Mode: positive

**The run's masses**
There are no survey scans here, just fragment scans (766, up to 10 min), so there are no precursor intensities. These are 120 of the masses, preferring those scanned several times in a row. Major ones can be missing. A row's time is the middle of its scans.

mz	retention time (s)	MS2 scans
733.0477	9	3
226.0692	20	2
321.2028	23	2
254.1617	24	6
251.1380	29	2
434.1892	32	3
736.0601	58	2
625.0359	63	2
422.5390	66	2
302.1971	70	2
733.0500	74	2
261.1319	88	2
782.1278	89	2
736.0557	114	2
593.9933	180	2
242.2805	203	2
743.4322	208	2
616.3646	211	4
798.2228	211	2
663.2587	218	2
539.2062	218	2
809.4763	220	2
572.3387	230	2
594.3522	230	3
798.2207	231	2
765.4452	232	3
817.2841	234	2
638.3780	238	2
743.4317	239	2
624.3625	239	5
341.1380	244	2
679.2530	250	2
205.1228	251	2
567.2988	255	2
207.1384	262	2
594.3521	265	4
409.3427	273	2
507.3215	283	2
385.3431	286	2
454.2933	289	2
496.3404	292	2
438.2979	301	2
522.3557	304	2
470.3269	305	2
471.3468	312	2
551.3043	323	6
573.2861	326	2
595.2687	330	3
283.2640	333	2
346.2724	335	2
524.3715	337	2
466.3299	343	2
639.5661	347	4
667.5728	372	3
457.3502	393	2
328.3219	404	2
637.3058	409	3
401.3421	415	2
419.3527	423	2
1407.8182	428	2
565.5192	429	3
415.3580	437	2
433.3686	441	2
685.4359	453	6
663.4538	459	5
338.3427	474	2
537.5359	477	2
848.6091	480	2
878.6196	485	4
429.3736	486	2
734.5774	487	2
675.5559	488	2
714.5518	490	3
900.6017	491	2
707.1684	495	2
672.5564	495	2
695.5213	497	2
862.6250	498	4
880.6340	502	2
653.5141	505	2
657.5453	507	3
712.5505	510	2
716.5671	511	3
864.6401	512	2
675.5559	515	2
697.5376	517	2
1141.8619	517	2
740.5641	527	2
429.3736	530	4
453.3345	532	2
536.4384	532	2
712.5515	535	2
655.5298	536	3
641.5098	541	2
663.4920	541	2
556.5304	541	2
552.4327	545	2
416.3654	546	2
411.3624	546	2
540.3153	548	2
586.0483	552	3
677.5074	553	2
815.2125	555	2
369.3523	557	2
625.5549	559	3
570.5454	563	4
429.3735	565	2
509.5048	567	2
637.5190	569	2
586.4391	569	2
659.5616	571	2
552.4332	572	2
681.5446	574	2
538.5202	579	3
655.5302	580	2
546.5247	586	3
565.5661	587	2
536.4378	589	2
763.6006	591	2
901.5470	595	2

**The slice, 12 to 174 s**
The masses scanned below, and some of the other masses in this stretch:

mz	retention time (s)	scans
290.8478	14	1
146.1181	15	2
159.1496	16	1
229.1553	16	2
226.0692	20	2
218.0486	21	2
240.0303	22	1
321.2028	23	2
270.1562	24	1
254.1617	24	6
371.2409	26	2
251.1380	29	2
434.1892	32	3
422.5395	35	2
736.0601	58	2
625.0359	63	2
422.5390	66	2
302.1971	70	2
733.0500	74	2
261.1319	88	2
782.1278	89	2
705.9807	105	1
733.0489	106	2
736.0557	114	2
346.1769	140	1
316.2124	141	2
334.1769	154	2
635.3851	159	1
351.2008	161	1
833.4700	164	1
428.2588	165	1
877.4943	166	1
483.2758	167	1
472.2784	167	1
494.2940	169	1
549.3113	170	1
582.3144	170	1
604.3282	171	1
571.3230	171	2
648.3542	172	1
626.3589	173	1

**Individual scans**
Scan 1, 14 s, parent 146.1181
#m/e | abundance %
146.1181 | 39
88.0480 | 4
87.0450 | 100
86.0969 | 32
Ion formula C7H16NO2+; adduct and structure open. Estimated probability 1.00.
Peak formulas, by exact mass: 86.0969 C5H12N+ (C2H4O2 lost) | 87.0450 C4H7O2+ (C3H9N lost) | 146.1181 C7H16NO2+ precursor

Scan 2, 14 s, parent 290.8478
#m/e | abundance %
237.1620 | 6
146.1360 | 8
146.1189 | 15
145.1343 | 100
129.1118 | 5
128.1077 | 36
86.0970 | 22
By mass alone: 86.0970 C5H12N+. Often a marker: 86.0970 (leucine or isoleucine immonium); isomers are possible.

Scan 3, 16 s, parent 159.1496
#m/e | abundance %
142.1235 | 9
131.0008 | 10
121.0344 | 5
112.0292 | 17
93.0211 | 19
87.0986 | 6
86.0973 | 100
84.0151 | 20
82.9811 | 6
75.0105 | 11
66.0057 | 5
C8H19N2O+; most likely C8H18N2O as [M+H]+. No structure assigned. Estimated probability 0.89.
Peak formulas, by exact mass: 86.0973 C5H12N+ (C3H7NO lost) | 142.1235 C8H16NO+ (NH3 lost)
Ranked candidates for C8H18N2O [M+H]+: CC(=O)CNCCCCCN (in silico) 0.07 | C3:0 Cadaverine, CCC(=O)NCCCCCN 0.03 | something else 0.90

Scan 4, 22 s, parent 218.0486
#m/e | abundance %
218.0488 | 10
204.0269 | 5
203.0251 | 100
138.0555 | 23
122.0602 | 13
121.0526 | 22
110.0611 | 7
C8H12NO4S+; most likely C8H11NO4S as [M+H]+. No structure assigned. Estimated probability 0.99.
Peak formulas, by exact mass: 110.0611 C6H8NO+ | 121.0526 C7H7NO+• | 122.0602 C7H8NO+ (CH4O3S lost) | 138.0555 C7H8NO2+ (CH4O2S lost) | 203.0251 C7H9NO4S+• | 218.0488 C8H12NO4S+ precursor
Ranked candidates for C8H11NO4S [M+H]+: 4-amino-5-methoxy-2-methylbenzenesulfonic acid, COc1cc(S(=O)(=O)O)c(C)cc1N 0.28 | 4-methoxy-3-(methylamino)benzenesulfonic acid, CNc1cc(S(=O)(=O)O)ccc1OC 0.08 | something else 0.64

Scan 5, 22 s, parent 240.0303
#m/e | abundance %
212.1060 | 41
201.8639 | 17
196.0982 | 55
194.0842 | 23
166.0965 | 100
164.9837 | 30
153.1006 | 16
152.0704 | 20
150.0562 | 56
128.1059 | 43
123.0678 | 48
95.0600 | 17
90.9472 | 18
Elutes with scan 4, and the two masses fit one molecule, C8H11NO4S, as [M+H]+ there and [M+Na]+ here. The ion is then C8H11NNaO4S+.

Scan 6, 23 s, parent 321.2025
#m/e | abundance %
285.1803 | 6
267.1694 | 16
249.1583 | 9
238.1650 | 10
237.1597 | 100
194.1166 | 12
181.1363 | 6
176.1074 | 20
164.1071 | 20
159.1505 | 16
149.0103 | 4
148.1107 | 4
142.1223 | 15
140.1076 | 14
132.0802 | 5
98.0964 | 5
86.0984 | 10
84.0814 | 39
C14H29N2O6+; most likely C14H28N2O6 as [M+H]+. No structure assigned. Estimated probability 0.94.
Peak formulas, by exact mass: 84.0814 C5H10N+ | 98.0964 C6H12N+ | 140.1076 C8H14NO+ | 142.1223 C8H16NO+ | 159.1505 C8H19N2O+ | 164.1071 C10H14NO+ | 176.1074 C11H14NO+ | 237.1597 C13H21N2O2+
Ranked candidates for C14H28N2O6 [M+H]+: CCC(=O)NCCCCCNCC(=O)C(O)C(O)C(O)CO (in silico) 0.20 | something else 0.80

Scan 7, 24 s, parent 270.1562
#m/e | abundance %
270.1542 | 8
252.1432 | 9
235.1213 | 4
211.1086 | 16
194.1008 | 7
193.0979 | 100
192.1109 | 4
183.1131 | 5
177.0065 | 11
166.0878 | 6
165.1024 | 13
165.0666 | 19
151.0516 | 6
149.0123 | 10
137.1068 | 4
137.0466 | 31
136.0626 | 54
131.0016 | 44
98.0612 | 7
Ion formula probably C11H20N5O3+. Estimated probability 0.52.
Peak formulas, by exact mass: 98.0612 C5H8NO+ | 136.0626 C5H6N5+ | 137.0466 C5H5N4O+ | 151.0516 C7H7N2O2+ | 165.0666 C8H9N2O2+ | 165.1024 C9H13N2O+ | 166.0878 C9H12NO2+ | 183.1131 C9H15N2O2+ (C2H5N3O lost) | 192.1109 C5H14N5O3+ (C6H6 lost) | 193.0979 C10H13N2O2+ (CH7N3O lost) | 211.1086 C10H15N2O3+ (CH5N3 lost) | 270.1542 C11H20N5O3+ precursor

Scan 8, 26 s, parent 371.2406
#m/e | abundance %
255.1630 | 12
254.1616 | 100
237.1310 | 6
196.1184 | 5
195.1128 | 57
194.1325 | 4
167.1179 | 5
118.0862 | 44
By mass alone: 118.0862 C5H12NO2+.

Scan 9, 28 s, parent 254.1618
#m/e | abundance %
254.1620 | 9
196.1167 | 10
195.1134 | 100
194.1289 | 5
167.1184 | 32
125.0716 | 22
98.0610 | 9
Ion formula C11H20N5O2+; adduct and structure open. Estimated probability 1.00. Likely class: Carboxylic acids and derivatives.
Peak formulas, by exact mass: 98.0610 C5H8NO+ | 125.0716 C6H9N2O+ | 167.1184 C9H15N2O+ (C2H5N3O lost) | 194.1289 C10H16N3O+ (CH4N2O lost) | 195.1134 C10H15N2O2+ (CH5N3 lost) | 254.1620 C11H20N5O2+ precursor

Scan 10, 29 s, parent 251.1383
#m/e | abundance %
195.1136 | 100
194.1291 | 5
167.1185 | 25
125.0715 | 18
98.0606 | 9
Formula candidates: C13H19N2O3+, score 0.32. By mass alone: 125.0715 C6H9N2O+, 98.0606 C5H8NO+.

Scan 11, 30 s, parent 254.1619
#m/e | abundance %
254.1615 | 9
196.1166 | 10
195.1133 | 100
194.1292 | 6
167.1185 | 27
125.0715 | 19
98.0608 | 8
[M+H]+ of C11H19N5O2; a weak lead is Verpacamide A, NC(N)=NCCCC1NC(=O)C2CCCN2C1=O or something close to it. Estimated probability 0.68. Likely class: Carboxylic acids and derivatives.
Peak formulas, by exact mass: 98.0608 C5H8NO+ | 125.0715 C6H9N2O+ | 167.1185 C9H15N2O+ (C2H5N3O lost) | 194.1292 C10H16N3O+ (CH4N2O lost) | 195.1133 C10H15N2O2+ (CH5N3 lost) | 254.1615 C11H20N5O2+ precursor

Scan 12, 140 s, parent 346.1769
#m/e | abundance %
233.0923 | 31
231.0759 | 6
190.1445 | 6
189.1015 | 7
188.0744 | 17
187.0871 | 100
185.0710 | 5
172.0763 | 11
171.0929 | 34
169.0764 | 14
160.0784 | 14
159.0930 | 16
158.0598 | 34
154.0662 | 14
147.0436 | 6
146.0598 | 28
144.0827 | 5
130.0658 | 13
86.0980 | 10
C18H24N3O4+; most likely C18H23N3O4 as [M+H]+. No structure assigned. Estimated probability 0.86.
Peak formulas, by exact mass: 130.0658 C9H8N+ | 146.0598 C9H8NO+ | 154.0662 C11H8N+ | 158.0598 C10H8NO+ | 159.0930 C10H11N2+ | 169.0764 C11H9N2+ | 171.0929 C11H11N2+ | 172.0763 C11H10NO+ | 185.0710 C11H9N2O+ | 187.0871 C11H11N2O+ | 233.0923 C12H13N2O3+

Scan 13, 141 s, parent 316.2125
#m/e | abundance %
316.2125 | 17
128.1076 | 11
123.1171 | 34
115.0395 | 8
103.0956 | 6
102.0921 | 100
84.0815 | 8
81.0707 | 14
C16H30NO5+; most likely C16H29NO5 as [M+H]+. No structure assigned. Estimated probability 0.92. Likely class: Fatty Acyls.
Peak formulas, by exact mass: 81.0707 C6H9+ | 84.0815 C5H10N+ | 102.0921 C5H12NO+ | 115.0395 C5H7O3+ | 123.1171 C9H15+ | 128.1076 C7H14NO+ | 316.2125 C16H30NO5+ precursor
Ranked candidates for C16H29NO5 [M+H]+: COC(=O)CCC(=O)OCCN1C(C)(C)CC(O)CC1(C)C 0.11 | CC1(C)CC(OC(=O)CCCC(=O)O)CC(C)(C)N1CCO (in silico) 0.03 | COC(=O)CCC(=O)OC1CC(C)(C)N(CCO)C(C)(C)C1 (in silico) 0.03 | something else 0.83

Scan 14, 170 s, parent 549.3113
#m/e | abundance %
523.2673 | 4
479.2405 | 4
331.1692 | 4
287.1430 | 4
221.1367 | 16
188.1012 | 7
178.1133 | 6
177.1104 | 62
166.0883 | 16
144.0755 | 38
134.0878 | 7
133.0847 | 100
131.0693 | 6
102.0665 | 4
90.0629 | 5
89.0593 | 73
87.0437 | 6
By mass alone: 89.0593 C4H9O2+, 87.0437 C4H7O2+. Often a marker: 89.0593 (polyethylene glycol unit); isomers are possible.

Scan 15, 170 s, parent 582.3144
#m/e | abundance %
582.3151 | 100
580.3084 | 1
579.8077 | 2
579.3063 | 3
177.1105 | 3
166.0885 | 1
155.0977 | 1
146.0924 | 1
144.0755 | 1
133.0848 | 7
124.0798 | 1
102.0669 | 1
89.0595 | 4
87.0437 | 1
By mass alone: 146.0924 C5H12N3O2+, 89.0595 C4H9O2+, 87.0437 C4H7O2+. Often a marker: 89.0595 (polyethylene glycol unit); isomers are possible.

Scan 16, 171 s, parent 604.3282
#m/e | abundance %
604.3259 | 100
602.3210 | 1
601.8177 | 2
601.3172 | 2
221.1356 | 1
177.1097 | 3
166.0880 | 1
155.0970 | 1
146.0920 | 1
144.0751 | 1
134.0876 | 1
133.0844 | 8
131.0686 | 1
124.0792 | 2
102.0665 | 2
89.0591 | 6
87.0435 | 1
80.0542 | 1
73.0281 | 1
By mass alone: 102.0665 C3H8N3O+, 73.0281 C3H5O2+.

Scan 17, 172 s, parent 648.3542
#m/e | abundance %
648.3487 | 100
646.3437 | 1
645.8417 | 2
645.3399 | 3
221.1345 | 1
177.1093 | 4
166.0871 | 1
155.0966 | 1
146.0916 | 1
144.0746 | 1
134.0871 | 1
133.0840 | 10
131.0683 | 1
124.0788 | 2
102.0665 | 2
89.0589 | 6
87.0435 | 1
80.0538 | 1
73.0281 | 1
By mass alone: 102.0665 C3H8N3O+, 73.0281 C3H5O2+.

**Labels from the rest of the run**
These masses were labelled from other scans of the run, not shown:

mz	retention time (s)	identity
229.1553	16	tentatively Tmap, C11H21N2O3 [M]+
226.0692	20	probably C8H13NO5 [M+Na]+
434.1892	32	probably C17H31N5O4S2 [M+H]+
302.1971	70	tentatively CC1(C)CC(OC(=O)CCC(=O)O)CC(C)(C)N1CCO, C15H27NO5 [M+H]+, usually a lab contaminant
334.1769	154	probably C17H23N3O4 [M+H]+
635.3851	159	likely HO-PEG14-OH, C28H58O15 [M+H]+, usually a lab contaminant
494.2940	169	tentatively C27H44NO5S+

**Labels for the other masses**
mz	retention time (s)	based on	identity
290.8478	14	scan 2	unassigned
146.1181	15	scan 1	C7H16NO2+
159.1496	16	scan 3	probably C8H18N2O [M+H]+
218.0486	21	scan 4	probably C8H11NO4S [M+H]+
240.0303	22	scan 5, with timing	probably [M+Na]+ of the molecule that gives 218.0486 (C8H11NO4S)
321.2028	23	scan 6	probably C14H28N2O6 [M+H]+
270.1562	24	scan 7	tentatively C11H20N5O3+
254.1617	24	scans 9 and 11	tentatively Verpacamide A or an isomer, C11H19N5O2 [M+H]+
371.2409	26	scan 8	unassigned
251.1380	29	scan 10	unassigned
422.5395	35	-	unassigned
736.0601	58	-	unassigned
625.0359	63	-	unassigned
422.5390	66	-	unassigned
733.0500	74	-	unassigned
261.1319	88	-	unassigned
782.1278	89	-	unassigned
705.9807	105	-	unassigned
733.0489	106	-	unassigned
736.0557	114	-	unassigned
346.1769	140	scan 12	probably C18H23N3O4 [M+H]+
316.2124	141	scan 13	probably C16H29NO5 [M+H]+
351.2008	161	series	likely a PEG-type polymer or detergent, one of a series 44.026 Da apart in neutral mass
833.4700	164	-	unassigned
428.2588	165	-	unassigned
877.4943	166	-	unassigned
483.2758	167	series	likely a PEG-type polymer or detergent, one of a series 44.026 Da apart in neutral mass
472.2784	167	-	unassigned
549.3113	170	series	likely a PEG-type polymer or detergent, one of a series 44.026 Da apart in neutral mass
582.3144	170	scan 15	unassigned
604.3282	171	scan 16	unassigned
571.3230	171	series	likely a PEG-type polymer or detergent, one of a series 44.026 Da apart in neutral mass
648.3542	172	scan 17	unassigned
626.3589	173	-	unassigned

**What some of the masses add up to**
- At 21 s, 2 masses probably come from one molecule, C8H11NO4S: 218.0486 [M+H]+ and 240.0303 [M+Na]+.